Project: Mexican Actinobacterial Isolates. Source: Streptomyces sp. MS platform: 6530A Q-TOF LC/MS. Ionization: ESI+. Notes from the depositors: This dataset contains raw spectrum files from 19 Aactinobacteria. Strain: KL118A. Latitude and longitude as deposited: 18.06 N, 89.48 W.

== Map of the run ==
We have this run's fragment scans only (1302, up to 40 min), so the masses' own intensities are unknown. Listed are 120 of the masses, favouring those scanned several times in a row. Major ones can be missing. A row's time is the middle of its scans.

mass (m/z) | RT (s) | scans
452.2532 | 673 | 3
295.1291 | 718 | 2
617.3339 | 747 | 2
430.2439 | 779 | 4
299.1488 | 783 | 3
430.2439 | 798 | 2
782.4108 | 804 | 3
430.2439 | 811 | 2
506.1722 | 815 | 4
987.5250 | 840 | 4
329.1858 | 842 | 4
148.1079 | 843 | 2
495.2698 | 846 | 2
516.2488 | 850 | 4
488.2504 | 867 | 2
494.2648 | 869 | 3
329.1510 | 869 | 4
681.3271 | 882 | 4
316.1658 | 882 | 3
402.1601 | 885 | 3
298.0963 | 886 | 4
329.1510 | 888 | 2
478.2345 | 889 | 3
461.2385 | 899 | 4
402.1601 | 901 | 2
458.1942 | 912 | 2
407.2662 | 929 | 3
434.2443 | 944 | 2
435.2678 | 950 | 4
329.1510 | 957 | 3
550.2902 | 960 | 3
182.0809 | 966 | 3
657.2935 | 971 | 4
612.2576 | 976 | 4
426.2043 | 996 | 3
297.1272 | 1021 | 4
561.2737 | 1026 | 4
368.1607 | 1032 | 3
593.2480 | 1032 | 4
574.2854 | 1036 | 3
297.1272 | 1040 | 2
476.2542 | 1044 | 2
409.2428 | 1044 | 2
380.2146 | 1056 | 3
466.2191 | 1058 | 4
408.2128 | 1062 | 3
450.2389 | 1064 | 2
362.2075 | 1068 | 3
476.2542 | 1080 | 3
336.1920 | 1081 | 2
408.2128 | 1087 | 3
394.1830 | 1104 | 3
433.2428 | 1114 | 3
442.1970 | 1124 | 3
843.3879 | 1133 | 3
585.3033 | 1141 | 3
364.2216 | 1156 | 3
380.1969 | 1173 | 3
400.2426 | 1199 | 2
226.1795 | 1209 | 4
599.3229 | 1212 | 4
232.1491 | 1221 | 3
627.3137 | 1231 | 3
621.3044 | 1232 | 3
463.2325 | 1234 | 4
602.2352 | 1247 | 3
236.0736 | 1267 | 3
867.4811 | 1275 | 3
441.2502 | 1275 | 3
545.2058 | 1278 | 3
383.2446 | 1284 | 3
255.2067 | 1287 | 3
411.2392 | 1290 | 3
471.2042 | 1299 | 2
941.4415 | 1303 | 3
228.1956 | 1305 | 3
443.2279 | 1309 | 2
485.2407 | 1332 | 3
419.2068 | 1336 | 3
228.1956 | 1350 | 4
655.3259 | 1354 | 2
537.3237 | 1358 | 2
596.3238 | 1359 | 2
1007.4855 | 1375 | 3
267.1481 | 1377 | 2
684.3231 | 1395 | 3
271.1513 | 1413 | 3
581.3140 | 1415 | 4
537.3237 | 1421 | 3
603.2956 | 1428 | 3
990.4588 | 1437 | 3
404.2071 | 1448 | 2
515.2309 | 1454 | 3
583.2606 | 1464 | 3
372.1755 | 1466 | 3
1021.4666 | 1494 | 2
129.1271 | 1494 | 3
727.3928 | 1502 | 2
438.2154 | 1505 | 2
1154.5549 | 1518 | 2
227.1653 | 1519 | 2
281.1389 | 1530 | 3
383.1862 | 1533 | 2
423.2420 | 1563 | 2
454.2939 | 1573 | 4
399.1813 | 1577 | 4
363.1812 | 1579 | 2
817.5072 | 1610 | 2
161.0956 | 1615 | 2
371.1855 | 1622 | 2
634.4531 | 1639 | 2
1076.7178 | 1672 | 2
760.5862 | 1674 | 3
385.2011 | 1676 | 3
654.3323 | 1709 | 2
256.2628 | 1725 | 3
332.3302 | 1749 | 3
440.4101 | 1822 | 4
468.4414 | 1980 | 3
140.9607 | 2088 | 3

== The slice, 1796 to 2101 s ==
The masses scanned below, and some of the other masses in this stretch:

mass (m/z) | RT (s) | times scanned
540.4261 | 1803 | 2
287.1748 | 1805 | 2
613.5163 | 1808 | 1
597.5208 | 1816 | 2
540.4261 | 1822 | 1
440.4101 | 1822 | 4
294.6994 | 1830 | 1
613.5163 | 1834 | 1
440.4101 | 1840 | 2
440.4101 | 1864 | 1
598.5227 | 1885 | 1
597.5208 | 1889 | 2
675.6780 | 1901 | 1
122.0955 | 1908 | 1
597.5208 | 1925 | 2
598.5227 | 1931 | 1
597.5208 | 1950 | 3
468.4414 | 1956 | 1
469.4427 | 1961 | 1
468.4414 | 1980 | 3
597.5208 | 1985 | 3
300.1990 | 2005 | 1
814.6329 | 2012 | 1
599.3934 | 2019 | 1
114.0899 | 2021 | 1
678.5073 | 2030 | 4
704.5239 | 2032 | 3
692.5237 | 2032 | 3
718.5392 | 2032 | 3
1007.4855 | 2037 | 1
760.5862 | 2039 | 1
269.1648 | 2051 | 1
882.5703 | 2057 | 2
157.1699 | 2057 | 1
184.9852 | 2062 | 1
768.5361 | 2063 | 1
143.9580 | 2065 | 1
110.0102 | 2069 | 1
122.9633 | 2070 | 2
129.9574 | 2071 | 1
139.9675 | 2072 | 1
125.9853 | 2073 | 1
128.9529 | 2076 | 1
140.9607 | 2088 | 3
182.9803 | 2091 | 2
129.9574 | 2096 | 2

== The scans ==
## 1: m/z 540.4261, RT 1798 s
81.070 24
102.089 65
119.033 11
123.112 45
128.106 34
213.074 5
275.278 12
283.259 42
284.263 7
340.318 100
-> C31H58NO6+; most likely C31H57NO6 as [M+H]+. No structure assigned. Estimated probability 0.94. Likely class: Fatty Acyls.
Ranked candidates for C31H57NO6 [M+H]+: CCCCCCCCCCCCCCCC(=O)OCCN1C(C)(C)CC(OC(=O)CCC(=O)O)CC1(C)C (in silico) 23%; none of these 77%
Assigned peaks: m/z 81.070 C6H9+; m/z 102.089 C5H12NO+; m/z 119.033 C4H7O4+; m/z 128.106 C7H14NO+; m/z 213.074 C10H13O5+; m/z 283.259 C18H35O2+; m/z 340.318 C21H42NO2+

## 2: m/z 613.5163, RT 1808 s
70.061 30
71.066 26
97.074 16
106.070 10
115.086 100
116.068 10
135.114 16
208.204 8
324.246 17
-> The ion is C35H69N2O6+. Estimated probability 0.91.
Assigned peaks: m/z 97.074 C5H9N2+; m/z 115.086 C5H11N2O+; m/z 116.068 C5H10NO2+; m/z 135.114 C10H15+; m/z 208.204 C14H26N+

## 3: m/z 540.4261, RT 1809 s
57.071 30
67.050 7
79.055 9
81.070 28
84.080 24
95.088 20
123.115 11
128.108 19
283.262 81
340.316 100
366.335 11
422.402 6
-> C31H58NO6+; most likely C31H57NO6 as [M+H]+. No structure assigned. Estimated probability 0.79.
Ranked candidates for C31H57NO6 [M+H]+: CCCCCCCCCCCCCCCC(=O)OCCN1C(C)(C)CC(OC(=O)CCC(=O)O)CC1(C)C (in silico) 18%; none of these 82%
Assigned peaks: m/z 57.071 C4H9+; m/z 79.055 C6H7+; m/z 81.070 C6H9+; m/z 84.080 C5H10N+; m/z 123.115 C9H15+; m/z 283.262 C18H35O2+; m/z 340.316 C21H42NO2+; m/z 366.335 C23H44NO2+

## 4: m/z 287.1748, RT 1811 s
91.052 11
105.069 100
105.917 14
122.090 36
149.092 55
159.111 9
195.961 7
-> The ion is C17H23N2O2+. This scan alone may not settle the call. Estimated probability 0.94.
Assigned peaks: m/z 91.052 C7H7+; m/z 105.069 C8H9+; m/z 159.111 C7H15N2O2+

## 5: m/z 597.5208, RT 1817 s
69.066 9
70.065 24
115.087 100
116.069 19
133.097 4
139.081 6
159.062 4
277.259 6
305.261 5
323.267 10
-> C35H69N2O5+; most likely C35H68N2O5 as [M+H]+. No structure assigned. Estimated probability 0.96. Likely class: Carboxylic acids and derivatives.
Ranked candidates for C35H68N2O5 [M+H]+: CCCCCCCCCCCCCCCC(=O)OC(CCCCCCCCCCC)CC(=O)NC(CCCN)C(=O)O (in silico) 17%; CCCCCCCCCCCCCCCC(=O)OC(CCCCCC)CCCCCCC(=O)NC(CCCN)C(=O)O 13%; none of these 70%
Assigned peaks: m/z 70.065 C4H8N+; m/z 115.087 C5H11N2O+; m/z 116.069 C5H10NO2+; m/z 133.097 C5H13N2O2+; m/z 277.259 C18H33N2+; m/z 323.267 C19H35N2O2+

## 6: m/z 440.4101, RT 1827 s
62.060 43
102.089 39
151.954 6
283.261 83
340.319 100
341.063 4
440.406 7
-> C27H54NO3+; most likely C27H53NO3 as [M+H]+. No structure assigned. Estimated probability 0.96. Likely class: Fatty Acyls.
Ranked candidates for C27H53NO3 [M+H]+: CCCCCCCCCCCCCCCC(=O)OCCN1C(C)(C)CC(O)CC1(C)C (in silico) 20%; none of these 80%
Assigned peaks: m/z 62.060 C2H8NO+; m/z 102.089 C5H12NO+; m/z 283.261 C18H35O2+; m/z 340.319 C21H42NO2+; m/z 440.406 C27H54NO3+ (precursor)

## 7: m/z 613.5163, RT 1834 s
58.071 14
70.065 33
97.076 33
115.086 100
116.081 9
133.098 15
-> The ion is C35H69N2O6+. Estimated probability 0.91. Likely class: Carboxylic acids and derivatives.
Assigned peaks: m/z 70.065 C4H8N+; m/z 97.076 C5H9N2+; m/z 115.086 C5H11N2O+; m/z 133.098 C5H13N2O2+

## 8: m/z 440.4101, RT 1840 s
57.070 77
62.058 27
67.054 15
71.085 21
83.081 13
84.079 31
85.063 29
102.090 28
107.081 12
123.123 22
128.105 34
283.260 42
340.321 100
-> C27H54NO3+; most likely C27H53NO3 as [M+H]+. No structure assigned. Estimated probability 0.93.
Ranked candidates for C27H53NO3 [M+H]+: CCCCCCCCCCCCCCCC(=O)OCCN1C(C)(C)CC(O)CC1(C)C (in silico) 20%; none of these 80%
Assigned peaks: m/z 57.070 C4H9+; m/z 62.058 C2H8NO+; m/z 67.054 C5H7+; m/z 71.085 C5H11+; m/z 84.079 C5H10N+; m/z 85.063 C5H9O+; m/z 102.090 C5H12NO+; m/z 128.105 C7H14NO+; m/z 283.260 C18H35O2+; m/z 340.321 C21H42NO2+

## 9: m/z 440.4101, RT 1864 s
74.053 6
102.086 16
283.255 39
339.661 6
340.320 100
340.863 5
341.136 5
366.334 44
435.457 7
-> Tentative composition C27H54NO3+. Estimated probability 0.51.
Assigned peaks: m/z 340.320 C21H42NO2+; m/z 366.334 C23H44NO2+ loss of C4H10O

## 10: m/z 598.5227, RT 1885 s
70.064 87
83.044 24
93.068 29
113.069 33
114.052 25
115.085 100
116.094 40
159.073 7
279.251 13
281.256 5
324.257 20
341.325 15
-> C35H69N2O5+; most likely C35H68N2O5 as [M+H]+. No structure assigned. Estimated probability 0.88. Likely class: Carboxylic acids and derivatives. The selected precursor is its M+1 isotope peak.

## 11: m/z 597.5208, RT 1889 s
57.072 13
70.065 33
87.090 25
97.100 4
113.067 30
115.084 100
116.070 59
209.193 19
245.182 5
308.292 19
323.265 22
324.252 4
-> C35H69N2O5+; most likely C35H68N2O5 as [M+H]+. No structure assigned.

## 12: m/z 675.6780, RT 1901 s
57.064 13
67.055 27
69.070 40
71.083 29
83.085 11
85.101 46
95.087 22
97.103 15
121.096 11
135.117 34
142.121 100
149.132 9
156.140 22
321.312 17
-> The ion is C44H87N2O2+. This scan alone may not settle the call. Estimated probability 0.92.
Assigned peaks: m/z 67.055 C5H7+; m/z 69.070 C5H9+; m/z 83.085 C6H11+; m/z 85.101 C6H13+; m/z 95.087 C7H11+; m/z 121.096 C4H13N2O2+; m/z 135.117 C10H15+; m/z 142.121 C8H16NO+; m/z 149.132 C11H17+; m/z 321.312 C22H41O+

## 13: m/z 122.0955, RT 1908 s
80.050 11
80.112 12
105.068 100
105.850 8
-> C8H12N+; most likely C8H11N as [M+H]+. No structure assigned. Estimated probability 0.84.
Ranked candidates for C8H11N [M+H]+: Phenethylamine, NCCc1ccccc1 34%; none of these 66%
Assigned peaks: m/z 80.050 C5H6N+ loss of C3H6; m/z 105.068 C8H9+ loss of NH3

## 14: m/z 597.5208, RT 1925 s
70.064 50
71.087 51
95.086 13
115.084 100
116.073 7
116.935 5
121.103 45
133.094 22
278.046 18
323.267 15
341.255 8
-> C35H69N2O5+; most likely C35H68N2O5 as [M+H]+. No structure assigned. Estimated probability 0.74.
Ranked candidates for C35H68N2O5 [M+H]+: 5-amino-2-(9-undecanoyloxynonadecanoylamino)pentanoic acid, CCCCCCCCCCC(=O)OC(CCCCCCCCCC)CCCCCCCC(=O)NC(CCCN)C(=O)O 26%; 5-amino-2-(9-dodecanoyloxyoctadecanoylamino)pentanoic acid, CCCCCCCCCCCC(=O)OC(CCCCCCCCC)CCCCCCCC(=O)NC(CCCN)C(=O)O 12%; 5-amino-2-(9-decanoyloxyicosanoylamino)pentanoic acid, CCCCCCCCCCCC(CCCCCCCC(=O)NC(CCCN)C(=O)O)OC(=O)CCCCCCCCC 11%; CCCCCCCCCCCCCCCC(=O)OC(CCCCCC)CCCCCCC(=O)NC(CCCN)C(=O)O 8%; CCCCCCCCCCCCC(=O)OC(CCCCCCCC)CCCCCCCC(=O)NC(CCCN)C(=O)O 5%; none of these 38%
Assigned peaks: m/z 70.064 C4H8N+; m/z 95.086 C7H11+; m/z 115.084 C5H11N2O+; m/z 323.267 C19H35N2O2+

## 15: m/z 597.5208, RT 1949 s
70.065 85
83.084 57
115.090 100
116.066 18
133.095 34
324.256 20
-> The ion is C35H69N2O5+. Estimated probability 1.00. Likely class: Carboxylic acids and derivatives.
Assigned peaks: m/z 70.065 C4H8N+; m/z 83.084 C6H11+; m/z 133.095 C5H13N2O2+

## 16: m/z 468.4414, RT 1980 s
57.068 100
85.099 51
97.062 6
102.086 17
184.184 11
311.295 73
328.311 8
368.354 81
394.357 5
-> Tentative composition C29H58NO3+. Estimated probability 0.51.
Assigned peaks: m/z 57.068 C4H9+; m/z 85.099 C6H13+; m/z 311.295 C20H39O2+; m/z 368.354 C23H46NO2+

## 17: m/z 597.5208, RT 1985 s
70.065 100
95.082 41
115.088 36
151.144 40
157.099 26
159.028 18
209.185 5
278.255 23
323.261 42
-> Tentative composition C35H69N2O5+. This scan alone may not settle the call. Estimated probability 0.70.
Ranked candidates for C35H68N2O5 [M+H]+: 5-amino-2-(9-decanoyloxyicosanoylamino)pentanoic acid, CCCCCCCCCCCC(CCCCCCCC(=O)NC(CCCN)C(=O)O)OC(=O)CCCCCCCCC 10%; 5-amino-2-(9-undecanoyloxynonadecanoylamino)pentanoic acid, CCCCCCCCCCC(=O)OC(CCCCCCCCCC)CCCCCCCC(=O)NC(CCCN)C(=O)O 3%; 5-amino-2-(7-icosanoyloxydecanoylamino)pentanoic acid, CCCCCCCCCCCCCCCCCCCC(=O)OC(CCC)CCCCCC(=O)NC(CCCN)C(=O)O 3%; none of these 84%
Assigned peaks: m/z 70.065 C4H8N+; m/z 157.099 C12H13+; m/z 159.028 C6H7O5+

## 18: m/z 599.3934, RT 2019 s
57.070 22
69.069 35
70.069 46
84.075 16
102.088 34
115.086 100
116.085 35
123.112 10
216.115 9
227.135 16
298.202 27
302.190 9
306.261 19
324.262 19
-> Low-mass fragments fit 115.086 C5H11N2O+, 69.069 C5H9+, 57.070 C4H9+. No formula scored well. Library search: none.

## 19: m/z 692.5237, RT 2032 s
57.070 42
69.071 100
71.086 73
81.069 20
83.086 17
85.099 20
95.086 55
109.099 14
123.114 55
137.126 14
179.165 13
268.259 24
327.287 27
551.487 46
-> Likely the lipid PE 32:0 (C37H74NO8P, [M+H]+). Estimated probability 0.78.
Assigned peaks: m/z 57.070 C4H9+; m/z 69.071 C5H9+; m/z 71.086 C5H11+; m/z 81.069 C6H9+; m/z 83.086 C6H11+; m/z 95.086 C7H11+; m/z 109.099 C8H13+; m/z 123.114 C9H15+; m/z 268.259 C17H34NO+; m/z 327.287 C20H39O3+

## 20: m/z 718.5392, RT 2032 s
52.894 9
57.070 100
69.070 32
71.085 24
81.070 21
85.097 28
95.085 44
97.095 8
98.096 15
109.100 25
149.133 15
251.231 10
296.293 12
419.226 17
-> The ion is C39H77NO8P+. Estimated probability 0.98. Likely class: Glycerophospholipids.
Assigned peaks: m/z 57.070 C4H9+; m/z 69.070 C5H9+; m/z 71.085 C5H11+; m/z 81.070 C6H9+; m/z 95.085 C7H11+; m/z 98.096 C6H12N+; m/z 109.100 C8H13+; m/z 149.133 C11H17+; m/z 296.293 C19H38NO+

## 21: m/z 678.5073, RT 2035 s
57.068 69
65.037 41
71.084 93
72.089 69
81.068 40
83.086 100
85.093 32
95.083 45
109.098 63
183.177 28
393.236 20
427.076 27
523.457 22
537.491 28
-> Likely the lipid PE 31:0 (C36H72NO8P, [M+H]+). Estimated probability 0.85.
Assigned peaks: m/z 57.068 C4H9+; m/z 65.037 C5H5+; m/z 71.084 C5H11+; m/z 81.068 C6H9+; m/z 83.086 C6H11+; m/z 393.236 C19H38O6P+

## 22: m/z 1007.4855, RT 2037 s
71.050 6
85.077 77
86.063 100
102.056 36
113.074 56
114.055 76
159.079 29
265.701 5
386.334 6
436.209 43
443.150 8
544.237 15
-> Low-mass fragments fit 102.056 C4H8NO2+, 85.077 C4H9N2+. No formula scored well. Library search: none.

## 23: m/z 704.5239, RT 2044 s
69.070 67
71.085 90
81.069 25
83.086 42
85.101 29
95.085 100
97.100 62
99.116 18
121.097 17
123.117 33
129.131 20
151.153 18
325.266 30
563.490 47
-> The ion is C38H75NO8P+. Estimated probability 0.92. Likely class: Glycerophospholipids.
Assigned peaks: m/z 69.070 C5H9+; m/z 71.085 C5H11+; m/z 81.069 C6H9+; m/z 83.086 C6H11+; m/z 85.101 C6H13+; m/z 95.085 C7H11+; m/z 97.100 C7H13+; m/z 99.116 C7H15+; m/z 123.117 C9H15+

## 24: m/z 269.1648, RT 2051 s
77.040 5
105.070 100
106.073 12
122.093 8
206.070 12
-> C17H21N2O+; most likely C17H20N2O as [M+H]+. No structure assigned. Estimated probability 0.96.
Ranked candidates for C17H20N2O [M+H]+: 1,3-Diphenethylurea, O=C(NCCc1ccccc1)NCCc1ccccc1 13%; none of these 87%
Assigned peaks: m/z 77.040 C6H5+; m/z 105.070 C8H9+

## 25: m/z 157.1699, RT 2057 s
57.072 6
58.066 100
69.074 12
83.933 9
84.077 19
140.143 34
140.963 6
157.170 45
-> [M+H]+ of C9H20N2; best candidate, uncertain: 4-Amino-2,2,6,6-tetramethylpyridine, CC1(C)CC(N)CC(C)(C)N1. Estimated probability 0.64.
Ranked candidates for C9H20N2 [M+H]+: 4-Amino-2,2,6,6-tetramethylpyridine, CC1(C)CC(N)CC(C)(C)N1 64%; none of these 36%
Assigned peaks: m/z 58.066 C3H8N+ loss of C6H13N; m/z 140.143 C9H18N+ loss of NH3; m/z 157.170 C9H21N2+ (precursor)

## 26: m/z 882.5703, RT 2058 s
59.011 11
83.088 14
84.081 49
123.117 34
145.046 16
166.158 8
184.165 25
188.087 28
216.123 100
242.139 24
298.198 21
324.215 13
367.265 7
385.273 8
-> Low-mass fragments fit 123.117 C9H15+, 84.081 C5H10N+, 59.011 C2H3O2+. Commonly read as 84.081 (lysine or pipecolate immonium), though other structures fit. No formula scored well. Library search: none.

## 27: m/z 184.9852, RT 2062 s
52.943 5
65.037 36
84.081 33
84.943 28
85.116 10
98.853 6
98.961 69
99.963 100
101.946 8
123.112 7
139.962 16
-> Reads as inorganic or metal-containing ion. This scan alone may not settle the call. Estimated probability 0.76.

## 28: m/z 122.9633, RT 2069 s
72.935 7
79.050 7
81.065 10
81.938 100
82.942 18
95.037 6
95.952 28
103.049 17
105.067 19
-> Reads as inorganic or metal-containing ion. Estimated probability 0.80.

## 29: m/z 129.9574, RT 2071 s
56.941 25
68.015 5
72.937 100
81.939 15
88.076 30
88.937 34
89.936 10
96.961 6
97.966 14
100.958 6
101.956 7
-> Reads as inorganic or metal-containing ion. This scan alone may not settle the call. Estimated probability 0.67.

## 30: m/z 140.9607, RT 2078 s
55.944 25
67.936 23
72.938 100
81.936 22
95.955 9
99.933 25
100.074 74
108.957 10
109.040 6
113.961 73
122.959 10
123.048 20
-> Reads as inorganic or metal-containing ion. Estimated probability 0.80.

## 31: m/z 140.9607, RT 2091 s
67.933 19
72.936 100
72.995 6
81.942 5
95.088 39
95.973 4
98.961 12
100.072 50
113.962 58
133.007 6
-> Reads as inorganic or metal-containing ion. Estimated probability 0.80.

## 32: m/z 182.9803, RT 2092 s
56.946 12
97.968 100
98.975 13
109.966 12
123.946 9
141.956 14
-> Reads as inorganic or metal-containing ion. Estimated probability 0.80.

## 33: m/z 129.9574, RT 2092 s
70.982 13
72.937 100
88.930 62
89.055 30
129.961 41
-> Reads as inorganic or metal-containing ion. This scan alone may not settle the call. Estimated probability 0.78.

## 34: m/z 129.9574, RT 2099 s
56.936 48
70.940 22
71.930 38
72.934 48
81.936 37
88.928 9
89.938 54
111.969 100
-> Reads as inorganic or metal-containing ion. This scan alone may not settle the call. Estimated probability 0.61.

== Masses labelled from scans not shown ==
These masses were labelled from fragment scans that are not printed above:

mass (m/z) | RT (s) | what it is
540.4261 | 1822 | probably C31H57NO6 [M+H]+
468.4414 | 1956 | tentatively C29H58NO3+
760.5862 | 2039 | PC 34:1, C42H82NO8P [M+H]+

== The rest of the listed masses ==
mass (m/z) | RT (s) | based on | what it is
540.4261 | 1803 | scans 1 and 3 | probably C31H57NO6 [M+H]+
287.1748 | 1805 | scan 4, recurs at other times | probably C17H23N2O2+ (perhaps background, or a peak's tail)
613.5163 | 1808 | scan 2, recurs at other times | C35H69N2O6+ (perhaps background, or a peak's tail)
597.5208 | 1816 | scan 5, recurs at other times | probably C35H68N2O5 [M+H]+ (perhaps background, or a peak's tail)
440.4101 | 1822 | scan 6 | probably C27H53NO3 [M+H]+
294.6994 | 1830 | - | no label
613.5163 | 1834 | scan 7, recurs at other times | C35H69N2O6+ (perhaps background, or a peak's tail)
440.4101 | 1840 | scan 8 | probably C27H53NO3 [M+H]+
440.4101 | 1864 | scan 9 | tentatively C27H54NO3+
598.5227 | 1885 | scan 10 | perhaps an isotope peak of C35H69N2O5+
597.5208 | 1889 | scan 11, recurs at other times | probably C35H68N2O5 [M+H]+ (perhaps background, or a peak's tail)
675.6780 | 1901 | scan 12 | probably C44H87N2O2+
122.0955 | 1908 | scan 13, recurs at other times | probably C8H11N [M+H]+ (perhaps background, or a peak's tail)
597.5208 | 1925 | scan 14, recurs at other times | probably C35H68N2O5 [M+H]+ (perhaps background, or a peak's tail)
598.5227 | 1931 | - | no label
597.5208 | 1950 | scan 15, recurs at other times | C35H69N2O5+ (perhaps background, or a peak's tail)
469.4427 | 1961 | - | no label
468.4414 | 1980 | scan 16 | tentatively C29H58NO3+
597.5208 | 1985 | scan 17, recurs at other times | tentatively C35H69N2O5+ (perhaps background, or a peak's tail)
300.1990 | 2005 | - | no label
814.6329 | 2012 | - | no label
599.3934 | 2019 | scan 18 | no label
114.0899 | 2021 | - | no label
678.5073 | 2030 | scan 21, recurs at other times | likely PE 31:0, C36H72NO8P [M+H]+ (perhaps background, or a peak's tail)
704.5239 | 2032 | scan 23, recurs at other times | C38H75NO8P+ (perhaps background, or a peak's tail)
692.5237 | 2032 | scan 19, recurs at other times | likely PE 32:0, C37H74NO8P [M+H]+ (perhaps background, or a peak's tail)
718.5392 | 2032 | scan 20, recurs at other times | C39H77NO8P+ (perhaps background, or a peak's tail)
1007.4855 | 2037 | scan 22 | no label
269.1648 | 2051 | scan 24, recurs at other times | probably C17H20N2O [M+H]+ (perhaps background, or a peak's tail)
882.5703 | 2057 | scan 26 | no label
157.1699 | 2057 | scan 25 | tentatively 4-Amino-2,2,6,6-tetramethylpyridine, C9H20N2 [M+H]+, usually a lab contaminant
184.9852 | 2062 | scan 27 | probably an inorganic or metal-containing ion
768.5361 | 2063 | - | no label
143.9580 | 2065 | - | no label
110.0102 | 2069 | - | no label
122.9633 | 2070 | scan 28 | probably an inorganic or metal-containing ion
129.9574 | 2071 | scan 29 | probably an inorganic or metal-containing ion
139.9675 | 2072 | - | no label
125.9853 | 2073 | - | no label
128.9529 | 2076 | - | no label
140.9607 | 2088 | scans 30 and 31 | probably an inorganic or metal-containing ion
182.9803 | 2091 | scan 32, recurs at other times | probably an inorganic or metal-containing ion (perhaps background, or a peak's tail)
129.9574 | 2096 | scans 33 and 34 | probably an inorganic or metal-containing ion